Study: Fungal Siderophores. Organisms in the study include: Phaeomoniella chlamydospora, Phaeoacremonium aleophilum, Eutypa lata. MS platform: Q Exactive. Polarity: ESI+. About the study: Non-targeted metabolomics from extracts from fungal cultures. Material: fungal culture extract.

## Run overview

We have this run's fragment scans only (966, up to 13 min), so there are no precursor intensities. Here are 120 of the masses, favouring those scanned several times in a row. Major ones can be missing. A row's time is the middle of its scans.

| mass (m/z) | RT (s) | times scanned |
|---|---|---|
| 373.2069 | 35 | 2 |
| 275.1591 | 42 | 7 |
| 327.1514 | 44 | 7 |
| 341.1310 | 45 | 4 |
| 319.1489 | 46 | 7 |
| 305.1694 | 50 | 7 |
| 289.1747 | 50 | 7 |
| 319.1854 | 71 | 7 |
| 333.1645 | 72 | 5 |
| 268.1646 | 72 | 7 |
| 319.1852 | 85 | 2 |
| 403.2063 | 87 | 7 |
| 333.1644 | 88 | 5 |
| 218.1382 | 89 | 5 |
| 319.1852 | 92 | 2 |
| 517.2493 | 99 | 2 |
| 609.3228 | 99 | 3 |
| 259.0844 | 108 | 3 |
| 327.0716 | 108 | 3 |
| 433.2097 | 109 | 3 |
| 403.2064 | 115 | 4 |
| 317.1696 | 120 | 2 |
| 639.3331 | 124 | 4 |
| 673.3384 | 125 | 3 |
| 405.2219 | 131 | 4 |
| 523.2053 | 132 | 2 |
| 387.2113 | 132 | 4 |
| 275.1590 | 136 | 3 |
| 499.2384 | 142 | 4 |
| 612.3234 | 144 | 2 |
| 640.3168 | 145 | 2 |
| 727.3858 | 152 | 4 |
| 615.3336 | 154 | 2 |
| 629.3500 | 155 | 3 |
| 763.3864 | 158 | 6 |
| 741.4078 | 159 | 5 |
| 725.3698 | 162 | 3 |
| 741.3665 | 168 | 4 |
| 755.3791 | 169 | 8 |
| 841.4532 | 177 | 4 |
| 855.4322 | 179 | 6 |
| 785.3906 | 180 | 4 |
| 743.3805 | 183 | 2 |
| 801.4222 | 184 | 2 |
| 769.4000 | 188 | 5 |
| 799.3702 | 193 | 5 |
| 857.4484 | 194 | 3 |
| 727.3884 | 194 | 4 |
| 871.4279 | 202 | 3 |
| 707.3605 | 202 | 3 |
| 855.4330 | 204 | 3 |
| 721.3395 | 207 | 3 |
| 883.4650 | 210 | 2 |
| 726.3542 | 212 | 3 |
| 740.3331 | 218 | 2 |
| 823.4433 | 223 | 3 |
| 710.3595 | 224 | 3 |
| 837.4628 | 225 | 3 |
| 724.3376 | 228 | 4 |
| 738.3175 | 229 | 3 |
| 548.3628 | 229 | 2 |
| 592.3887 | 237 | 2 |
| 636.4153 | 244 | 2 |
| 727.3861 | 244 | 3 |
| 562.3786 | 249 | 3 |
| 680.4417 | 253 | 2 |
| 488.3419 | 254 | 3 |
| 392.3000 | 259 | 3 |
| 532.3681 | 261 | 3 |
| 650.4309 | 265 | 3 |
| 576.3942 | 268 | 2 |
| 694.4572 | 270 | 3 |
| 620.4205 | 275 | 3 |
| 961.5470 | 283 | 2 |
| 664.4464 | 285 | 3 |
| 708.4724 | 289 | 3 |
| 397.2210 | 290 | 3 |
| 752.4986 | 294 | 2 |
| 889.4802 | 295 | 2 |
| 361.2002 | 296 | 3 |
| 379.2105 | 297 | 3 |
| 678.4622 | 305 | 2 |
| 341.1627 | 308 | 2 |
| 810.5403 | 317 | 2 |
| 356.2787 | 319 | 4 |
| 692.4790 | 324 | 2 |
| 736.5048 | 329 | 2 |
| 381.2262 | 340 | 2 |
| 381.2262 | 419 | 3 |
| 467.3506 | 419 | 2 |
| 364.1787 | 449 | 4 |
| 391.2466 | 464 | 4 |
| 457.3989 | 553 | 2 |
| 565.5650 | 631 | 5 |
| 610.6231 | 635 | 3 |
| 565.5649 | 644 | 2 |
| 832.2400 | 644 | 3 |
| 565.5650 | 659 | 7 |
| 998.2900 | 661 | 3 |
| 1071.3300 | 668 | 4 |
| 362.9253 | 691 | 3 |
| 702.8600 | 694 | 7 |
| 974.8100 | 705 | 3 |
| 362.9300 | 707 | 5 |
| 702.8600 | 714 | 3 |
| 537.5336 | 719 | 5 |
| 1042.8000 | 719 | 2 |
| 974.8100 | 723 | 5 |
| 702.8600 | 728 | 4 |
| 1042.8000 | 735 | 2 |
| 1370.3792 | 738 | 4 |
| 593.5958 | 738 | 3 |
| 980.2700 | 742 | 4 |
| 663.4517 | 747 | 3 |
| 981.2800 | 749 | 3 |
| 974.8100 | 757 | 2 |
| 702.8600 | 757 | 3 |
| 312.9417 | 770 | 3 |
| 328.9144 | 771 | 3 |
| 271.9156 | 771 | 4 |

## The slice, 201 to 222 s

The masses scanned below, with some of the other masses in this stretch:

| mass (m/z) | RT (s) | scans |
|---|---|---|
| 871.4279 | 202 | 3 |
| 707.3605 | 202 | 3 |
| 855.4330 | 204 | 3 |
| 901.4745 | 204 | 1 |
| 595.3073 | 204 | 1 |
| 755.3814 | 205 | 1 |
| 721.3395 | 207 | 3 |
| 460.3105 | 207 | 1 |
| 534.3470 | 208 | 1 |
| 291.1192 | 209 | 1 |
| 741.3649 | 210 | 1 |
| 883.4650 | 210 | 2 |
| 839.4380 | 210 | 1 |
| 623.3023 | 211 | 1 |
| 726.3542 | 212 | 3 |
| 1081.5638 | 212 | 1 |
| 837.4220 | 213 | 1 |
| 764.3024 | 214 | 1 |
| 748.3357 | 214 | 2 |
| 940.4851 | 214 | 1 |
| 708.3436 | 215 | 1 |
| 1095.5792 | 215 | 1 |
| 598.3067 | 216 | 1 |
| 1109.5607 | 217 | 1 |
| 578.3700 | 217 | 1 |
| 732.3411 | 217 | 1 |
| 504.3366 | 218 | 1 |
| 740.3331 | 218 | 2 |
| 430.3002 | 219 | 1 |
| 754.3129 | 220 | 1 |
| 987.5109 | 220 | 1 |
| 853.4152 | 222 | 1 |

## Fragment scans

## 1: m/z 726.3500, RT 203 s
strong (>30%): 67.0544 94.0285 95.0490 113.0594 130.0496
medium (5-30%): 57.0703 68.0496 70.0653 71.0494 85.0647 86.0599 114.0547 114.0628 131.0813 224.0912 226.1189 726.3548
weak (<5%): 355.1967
Best ion formula, uncertain: C33H52N5O13+.
Annotated peaks: m/z 57.0703 C4H9+ | m/z 67.0544 C5H7+ | m/z 68.0496 C4H6N+ | m/z 70.0653 C4H8N+ | m/z 71.0494 C4H7O+ | m/z 85.0647 C5H9O+ | m/z 86.0599 C4H8NO+ | m/z 94.0285 C5H4NO+ | m/z 95.0490 C6H7O+ | m/z 113.0594 C6H9O2+ | m/z 114.0547 C5H8NO2+ | m/z 130.0496 C5H8NO3+ | m/z 131.0813 C5H11N2O2+ | m/z 224.0912 C11H14NO4+ | m/z 226.1189 C10H16N3O3+ | m/z 726.3548 C33H52N5O13+ (precursor)

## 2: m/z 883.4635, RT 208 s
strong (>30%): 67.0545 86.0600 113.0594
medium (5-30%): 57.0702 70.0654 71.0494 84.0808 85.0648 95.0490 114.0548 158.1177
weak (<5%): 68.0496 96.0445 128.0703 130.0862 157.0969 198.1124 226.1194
Low-mass fragments fit 158.1177 C8H16NO2+, 114.0548 C5H8NO2+, 113.0594 C6H9O2+, 95.0490 C6H7O+, 86.0600 C4H8NO+, 85.0648 C5H9O+, 84.0808 C5H10N+, 71.0494 C4H7O+, 70.0654 C4H8N+, 67.0545 C5H7+, 57.0702 C4H9+.

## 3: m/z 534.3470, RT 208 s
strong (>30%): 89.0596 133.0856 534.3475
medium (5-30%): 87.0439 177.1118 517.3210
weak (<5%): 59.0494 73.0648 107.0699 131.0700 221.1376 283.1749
C23H52NO12+; most likely C23H48O12 as [M+NH4]+. No structure assigned. Class: Organooxygen compounds.
Annotated peaks: m/z 87.0439 C4H7O2+ | m/z 89.0596 C4H9O2+ | m/z 133.0856 C6H13O3+ | m/z 177.1118 C8H17O4+ | m/z 517.3210 C23H49O12+ | m/z 534.3475 C23H52NO12+ (precursor)

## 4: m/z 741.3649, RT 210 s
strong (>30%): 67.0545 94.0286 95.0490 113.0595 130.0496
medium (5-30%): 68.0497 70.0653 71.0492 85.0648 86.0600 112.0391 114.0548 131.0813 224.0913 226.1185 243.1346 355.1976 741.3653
Composition C33H53N6O13+; not identified further. Class: Carboxylic acids and derivatives.
Annotated peaks: m/z 67.0545 C5H7+ | m/z 68.0497 C4H6N+ | m/z 70.0653 C4H8N+ | m/z 71.0492 C4H7O+ | m/z 85.0648 C5H9O+ | m/z 86.0600 C4H8NO+ | m/z 94.0286 C5H4NO+ | m/z 95.0490 C6H7O+ | m/z 112.0391 C5H6NO2+ | m/z 113.0595 C6H9O2+ | m/z 114.0548 C5H8NO2+ | m/z 130.0496 C5H8NO3+ | m/z 131.0813 C5H11N2O2+ | m/z 224.0913 C11H14NO4+ | m/z 226.1185 C10H16N3O3+ | m/z 243.1346 C12H15N6+ | m/z 355.1976 C16H27N4O5+ | m/z 741.3653 C33H53N6O13+ (precursor)

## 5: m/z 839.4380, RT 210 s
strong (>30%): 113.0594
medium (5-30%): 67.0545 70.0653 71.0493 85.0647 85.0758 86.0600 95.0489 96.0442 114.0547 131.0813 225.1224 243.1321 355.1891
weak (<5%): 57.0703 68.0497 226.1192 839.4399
Low-mass fragments fit 131.0813 C5H11N2O2+, 114.0547 C5H8NO2+, 113.0594 C6H9O2+, 96.0442 C5H6NO+, 95.0489 C6H7O+, 86.0600 C4H8NO+, 85.0758 C4H9N2+, 85.0647 C5H9O+, 71.0493 C4H7O+, 70.0653 C4H8N+, 67.0545 C5H7+.

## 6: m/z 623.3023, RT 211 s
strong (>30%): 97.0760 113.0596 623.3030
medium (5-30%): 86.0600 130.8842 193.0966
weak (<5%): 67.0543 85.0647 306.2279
Low-mass fragments fit 113.0596 C6H9O2+, 97.0760 C5H9N2+, 86.0600 C4H8NO+.

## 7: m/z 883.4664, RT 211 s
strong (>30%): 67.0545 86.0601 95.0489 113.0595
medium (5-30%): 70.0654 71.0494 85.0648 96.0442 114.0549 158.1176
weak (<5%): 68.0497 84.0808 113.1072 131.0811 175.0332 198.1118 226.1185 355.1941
Low-mass fragments fit 158.1176 C8H16NO2+, 114.0549 C5H8NO2+, 113.0595 C6H9O2+, 96.0442 C5H6NO+, 95.0489 C6H7O+, 86.0601 C4H8NO+, 85.0648 C5H9O+, 71.0494 C4H7O+, 70.0654 C4H8N+, 67.0545 C5H7+.

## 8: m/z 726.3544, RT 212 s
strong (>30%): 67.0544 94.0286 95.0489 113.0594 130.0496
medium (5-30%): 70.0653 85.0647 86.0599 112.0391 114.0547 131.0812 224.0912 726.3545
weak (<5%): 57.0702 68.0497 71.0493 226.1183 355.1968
Best ion formula, uncertain: C33H52N5O13+.
Annotated peaks: m/z 67.0544 C5H7+ | m/z 70.0653 C4H8N+ | m/z 71.0493 C4H7O+ | m/z 85.0647 C5H9O+ | m/z 86.0599 C4H8NO+ | m/z 94.0286 C5H4NO+ | m/z 95.0489 C6H7O+ | m/z 112.0391 C5H6NO2+ | m/z 113.0594 C6H9O2+ | m/z 114.0547 C5H8NO2+ | m/z 130.0496 C5H8NO3+ | m/z 131.0812 C5H11N2O2+ | m/z 224.0912 C11H14NO4+ | m/z 226.1183 C10H16N3O3+ | m/z 355.1968 C16H27N4O5+ | m/z 726.3545 C33H52N5O13+ (precursor)

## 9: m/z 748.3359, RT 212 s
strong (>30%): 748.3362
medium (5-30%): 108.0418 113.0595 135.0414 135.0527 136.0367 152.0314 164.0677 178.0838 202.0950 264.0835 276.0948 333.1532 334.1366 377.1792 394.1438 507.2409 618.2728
Low-mass fragments fit 113.0595 C6H9O2+.

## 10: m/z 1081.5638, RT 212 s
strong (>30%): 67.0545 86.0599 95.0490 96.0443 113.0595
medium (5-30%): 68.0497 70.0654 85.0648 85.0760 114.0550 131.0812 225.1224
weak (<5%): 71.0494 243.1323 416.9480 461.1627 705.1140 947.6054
Low-mass fragments fit 131.0812 C5H11N2O2+, 114.0550 C5H8NO2+, 113.0595 C6H9O2+, 96.0443 C5H6NO+, 95.0490 C6H7O+, 86.0599 C4H8NO+, 85.0760 C4H9N2+, 85.0648 C5H9O+, 70.0654 C4H8N+, 68.0497 C4H6N+, 67.0545 C5H7+.

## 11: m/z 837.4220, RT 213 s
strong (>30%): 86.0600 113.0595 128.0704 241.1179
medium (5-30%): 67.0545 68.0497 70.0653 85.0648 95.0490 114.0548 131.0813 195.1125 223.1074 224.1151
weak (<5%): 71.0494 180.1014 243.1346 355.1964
Low-mass fragments fit 131.0813 C5H11N2O2+, 128.0704 C6H10NO2+, 114.0548 C5H8NO2+, 113.0595 C6H9O2+, 95.0490 C6H7O+, 86.0600 C4H8NO+, 85.0648 C5H9O+, 70.0653 C4H8N+, 68.0497 C4H6N+, 67.0545 C5H7+.

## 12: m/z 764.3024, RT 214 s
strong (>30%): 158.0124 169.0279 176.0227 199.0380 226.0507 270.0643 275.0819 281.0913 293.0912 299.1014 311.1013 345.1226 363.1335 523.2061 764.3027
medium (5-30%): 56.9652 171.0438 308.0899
No confident match or formula.

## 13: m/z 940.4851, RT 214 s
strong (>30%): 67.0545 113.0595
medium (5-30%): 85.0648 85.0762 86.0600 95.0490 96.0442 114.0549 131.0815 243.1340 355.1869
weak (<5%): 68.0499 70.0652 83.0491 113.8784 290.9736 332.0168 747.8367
Low-mass fragments fit 131.0815 C5H11N2O2+, 114.0549 C5H8NO2+, 113.0595 C6H9O2+, 96.0442 C5H6NO+, 95.0490 C6H7O+, 86.0600 C4H8NO+, 85.0762 C4H9N2+, 85.0648 C5H9O+, 67.0545 C5H7+.

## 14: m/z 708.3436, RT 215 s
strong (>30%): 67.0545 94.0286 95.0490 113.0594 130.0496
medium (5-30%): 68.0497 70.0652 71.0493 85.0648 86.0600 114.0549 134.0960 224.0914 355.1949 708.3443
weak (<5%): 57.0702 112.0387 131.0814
Tentative formulas, best first: C32H54NO16+ 0.58. If C32H54NO16+: peaks explained: 355.1949 C15H31O9+, 224.0914 C11H14NO4+, 113.0594 C6H9O2+, 95.0490 C6H7O+, 85.0648 C5H9O+, 71.0493 C4H7O+, 67.0545 C5H7+.

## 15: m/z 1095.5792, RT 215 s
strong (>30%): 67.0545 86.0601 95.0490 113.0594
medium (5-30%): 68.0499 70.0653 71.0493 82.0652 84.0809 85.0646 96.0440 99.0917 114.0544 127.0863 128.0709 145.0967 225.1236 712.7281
Low-mass fragments fit 145.0967 C6H13N2O2+, 128.0709 C6H10NO2+, 127.0863 C6H11N2O+, 114.0544 C5H8NO2+, 113.0594 C6H9O2+, 99.0917 C5H11N2+, 96.0440 C5H6NO+, 95.0490 C6H7O+, 86.0601 C4H8NO+, 85.0646 C5H9O+, 84.0809 C5H10N+, 82.0652 C5H8N+, 71.0493 C4H7O+, 70.0653 C4H8N+, 68.0499 C4H6N+, 67.0545 C5H7+.

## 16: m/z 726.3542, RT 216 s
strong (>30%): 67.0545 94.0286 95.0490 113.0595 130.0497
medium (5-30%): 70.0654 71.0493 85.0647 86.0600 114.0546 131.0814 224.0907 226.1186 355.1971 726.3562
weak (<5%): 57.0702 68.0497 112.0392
Best ion formula, uncertain: C33H52N5O13+.
Annotated peaks: m/z 57.0702 C4H9+ | m/z 67.0545 C5H7+ | m/z 70.0654 C4H8N+ | m/z 71.0493 C4H7O+ | m/z 85.0647 C5H9O+ | m/z 86.0600 C4H8NO+ | m/z 94.0286 C5H4NO+ | m/z 95.0490 C6H7O+ | m/z 112.0392 C5H6NO2+ | m/z 113.0595 C6H9O2+ | m/z 114.0546 C5H8NO2+ | m/z 130.0497 C5H8NO3+ | m/z 131.0814 C5H11N2O2+ | m/z 224.0907 C11H14NO4+ | m/z 226.1186 C10H16N3O3+ | m/z 355.1971 C16H27N4O5+ | m/z 726.3562 C33H52N5O13+ (precursor)

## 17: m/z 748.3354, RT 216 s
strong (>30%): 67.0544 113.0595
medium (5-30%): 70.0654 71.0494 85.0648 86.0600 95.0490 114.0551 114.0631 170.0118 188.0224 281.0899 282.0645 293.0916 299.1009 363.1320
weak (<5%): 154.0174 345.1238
Low-mass fragments fit 114.0551 C5H8NO2+, 113.0595 C6H9O2+, 95.0490 C6H7O+, 86.0600 C4H8NO+, 85.0648 C5H9O+, 71.0494 C4H7O+, 70.0654 C4H8N+, 67.0544 C5H7+.

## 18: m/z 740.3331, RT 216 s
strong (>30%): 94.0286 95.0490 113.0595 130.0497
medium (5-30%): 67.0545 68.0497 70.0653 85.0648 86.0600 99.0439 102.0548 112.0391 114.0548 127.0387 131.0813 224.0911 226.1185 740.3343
Tentative formulas, best first: C32H54NO18+ 0.73. If C32H54NO18+: assigned product ions: 224.0911 C11H14NO4+, 130.0497 C5H8NO3+, 127.0387 C6H7O3+, 114.0548 C5H8NO2+, 113.0595 C6H9O2+, 112.0391 C5H6NO2+, 102.0548 C4H8NO2+, 99.0439 C5H7O2+, 95.0490 C6H7O+, 94.0286 C5H4NO+, 86.0600 C4H8NO+, 85.0648 C5H9O+, 70.0653 C4H8N+, 68.0497 C4H6N+, 67.0545 C5H7+.

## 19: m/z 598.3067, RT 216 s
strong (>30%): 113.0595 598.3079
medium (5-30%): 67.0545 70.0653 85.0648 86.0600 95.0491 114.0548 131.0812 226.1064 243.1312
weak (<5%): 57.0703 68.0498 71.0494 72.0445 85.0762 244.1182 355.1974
Low-mass fragments fit 131.0812 C5H11N2O2+, 114.0548 C5H8NO2+, 113.0595 C6H9O2+, 95.0491 C6H7O+, 86.0600 C4H8NO+, 85.0648 C5H9O+, 70.0653 C4H8N+, 67.0545 C5H7+.

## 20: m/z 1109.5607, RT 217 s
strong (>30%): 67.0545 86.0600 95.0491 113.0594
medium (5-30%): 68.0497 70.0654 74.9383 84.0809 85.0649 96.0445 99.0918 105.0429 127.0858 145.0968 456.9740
Low-mass fragments fit 145.0968 C6H13N2O2+, 113.0594 C6H9O2+, 99.0918 C5H11N2+, 96.0445 C5H6NO+, 95.0491 C6H7O+, 86.0600 C4H8NO+, 85.0649 C5H9O+, 84.0809 C5H10N+, 70.0654 C4H8N+, 68.0497 C4H6N+, 67.0545 C5H7+.

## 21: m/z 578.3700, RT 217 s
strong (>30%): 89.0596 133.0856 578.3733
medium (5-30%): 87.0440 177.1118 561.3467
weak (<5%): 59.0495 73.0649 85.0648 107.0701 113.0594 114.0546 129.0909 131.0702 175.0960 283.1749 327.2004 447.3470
C25H56NO13+; most likely C25H52O13 as [M+NH4]+. No structure assigned. Class: Organooxygen compounds.
Annotated peaks: m/z 87.0440 C4H7O2+ | m/z 89.0596 C4H9O2+ | m/z 131.0702 C6H11O3+ | m/z 133.0856 C6H13O3+ | m/z 177.1118 C8H17O4+ | m/z 561.3467 C25H53O13+ | m/z 578.3733 C25H56NO13+ (precursor)

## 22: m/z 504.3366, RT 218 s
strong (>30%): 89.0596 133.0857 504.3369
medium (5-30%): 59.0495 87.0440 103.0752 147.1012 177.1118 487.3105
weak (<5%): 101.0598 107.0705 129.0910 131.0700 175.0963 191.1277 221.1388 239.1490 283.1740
C22H50NO11+; most likely C22H46O11 as [M+NH4]+. No structure assigned. Class: Organooxygen compounds.
Structure candidates for C22H46O11 [M+NH4]+, most likely first: 8% CC(O)COC(C)COCCOCCOCCOCCOCCOCCOCCOCCO (in silico) | 8% COCCOCCOCCOCCOCCOCCOCCOCCOCCOCCOC | 3% COCCOCCOCCOCCOCCOCCOCCOCCOCCOCCCO | 81% none of these
Annotated peaks: m/z 59.0495 C3H7O+ | m/z 87.0440 C4H7O2+ | m/z 89.0596 C4H9O2+ | m/z 103.0752 C5H11O2+ | m/z 133.0857 C6H13O3+ | m/z 147.1012 C7H15O3+ | m/z 177.1118 C8H17O4+ | m/z 487.3105 C22H47O11+ | m/z 504.3369 C22H50NO11+ (precursor)

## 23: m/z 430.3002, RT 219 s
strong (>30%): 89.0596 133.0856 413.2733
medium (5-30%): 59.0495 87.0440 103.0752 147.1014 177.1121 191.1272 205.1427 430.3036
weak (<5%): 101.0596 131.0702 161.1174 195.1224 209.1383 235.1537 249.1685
C19H44NO9+; most likely C19H40O9 as [M+NH4]+. No structure assigned.
Annotated peaks: m/z 59.0495 C3H7O+ | m/z 87.0440 C4H7O2+ | m/z 89.0596 C4H9O2+ | m/z 101.0596 C5H9O2+ | m/z 103.0752 C5H11O2+ | m/z 133.0856 C6H13O3+ | m/z 147.1014 C7H15O3+ | m/z 177.1121 C8H17O4+ | m/z 191.1272 C9H19O4+ | m/z 205.1427 C10H21O4+ | m/z 413.2733 C19H41O9+ | m/z 430.3036 C19H44NO9+ (precursor)

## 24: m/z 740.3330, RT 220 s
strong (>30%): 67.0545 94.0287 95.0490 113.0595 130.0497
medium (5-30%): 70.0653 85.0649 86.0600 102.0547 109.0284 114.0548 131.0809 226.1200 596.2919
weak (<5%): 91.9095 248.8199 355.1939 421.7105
Tentative formulas, best first: C32H54NO18+ 0.71. If C32H54NO18+: assigned ions: 596.2919 C26H46NO14+, 355.1939 C15H31O9+, 113.0595 C6H9O2+, 109.0284 C6H5O2+, 95.0490 C6H7O+, 85.0649 C5H9O+, 67.0545 C5H7+.

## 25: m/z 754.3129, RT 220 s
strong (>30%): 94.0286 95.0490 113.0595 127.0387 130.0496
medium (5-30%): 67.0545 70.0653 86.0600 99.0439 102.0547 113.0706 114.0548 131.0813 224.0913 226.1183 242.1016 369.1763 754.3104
Tentative formulas, best first: C33H48N5O15+ 0.12. Low-mass fragments fit 131.0813 C5H11N2O2+, 130.0496 C5H8NO3+, 127.0387 C6H7O3+, 114.0548 C5H8NO2+, 113.0706 C5H9N2O+, 113.0595 C6H9O2+, 102.0547 C4H8NO2+, 99.0439 C5H7O2+, 95.0490 C6H7O+, 94.0286 C5H4NO+, 86.0600 C4H8NO+, 70.0653 C4H8N+, 67.0545 C5H7+.

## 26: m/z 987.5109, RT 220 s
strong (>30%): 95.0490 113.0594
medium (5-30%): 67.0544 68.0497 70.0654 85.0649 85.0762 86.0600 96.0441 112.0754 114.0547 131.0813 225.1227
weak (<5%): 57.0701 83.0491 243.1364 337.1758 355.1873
Low-mass fragments fit 131.0813 C5H11N2O2+, 114.0547 C5H8NO2+, 113.0594 C6H9O2+, 112.0754 C6H10NO+, 96.0441 C5H6NO+, 95.0490 C6H7O+, 86.0600 C4H8NO+, 85.0762 C4H9N2+, 85.0649 C5H9O+, 70.0654 C4H8N+, 68.0497 C4H6N+, 67.0544 C5H7+.

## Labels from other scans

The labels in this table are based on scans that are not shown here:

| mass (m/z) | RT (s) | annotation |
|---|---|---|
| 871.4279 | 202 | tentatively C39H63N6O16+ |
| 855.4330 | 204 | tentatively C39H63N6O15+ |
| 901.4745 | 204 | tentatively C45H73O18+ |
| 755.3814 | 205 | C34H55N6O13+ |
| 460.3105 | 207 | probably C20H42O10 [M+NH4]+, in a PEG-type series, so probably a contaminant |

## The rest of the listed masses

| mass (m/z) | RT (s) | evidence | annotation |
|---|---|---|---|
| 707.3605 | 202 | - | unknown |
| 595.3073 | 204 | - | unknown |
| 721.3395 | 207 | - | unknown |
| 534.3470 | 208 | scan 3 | probably C23H48O12 [M+NH4]+ |
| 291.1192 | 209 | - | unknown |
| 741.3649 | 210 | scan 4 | C33H53N6O13+ |
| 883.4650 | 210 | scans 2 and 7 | unknown |
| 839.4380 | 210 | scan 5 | unknown |
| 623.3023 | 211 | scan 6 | unknown |
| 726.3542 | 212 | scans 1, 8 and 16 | tentatively C33H52N5O13+ |
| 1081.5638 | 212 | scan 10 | unknown |
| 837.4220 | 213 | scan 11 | unknown |
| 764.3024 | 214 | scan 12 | unknown |
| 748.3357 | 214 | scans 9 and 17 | unknown |
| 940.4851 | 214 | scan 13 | unknown |
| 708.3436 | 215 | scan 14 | unknown |
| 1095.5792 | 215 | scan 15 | unknown |
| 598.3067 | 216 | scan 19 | unknown |
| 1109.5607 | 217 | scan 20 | unknown |
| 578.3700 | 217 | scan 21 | probably C25H52O13 [M+NH4]+ |
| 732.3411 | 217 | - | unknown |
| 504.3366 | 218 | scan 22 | probably C22H46O11 [M+NH4]+, in a PEG-type series, so probably a contaminant |
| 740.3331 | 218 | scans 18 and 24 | unknown |
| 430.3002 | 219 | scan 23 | probably C19H40O9 [M+NH4]+, in a PEG-type series, so probably a contaminant |
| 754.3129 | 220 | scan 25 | unknown |
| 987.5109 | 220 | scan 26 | unknown |
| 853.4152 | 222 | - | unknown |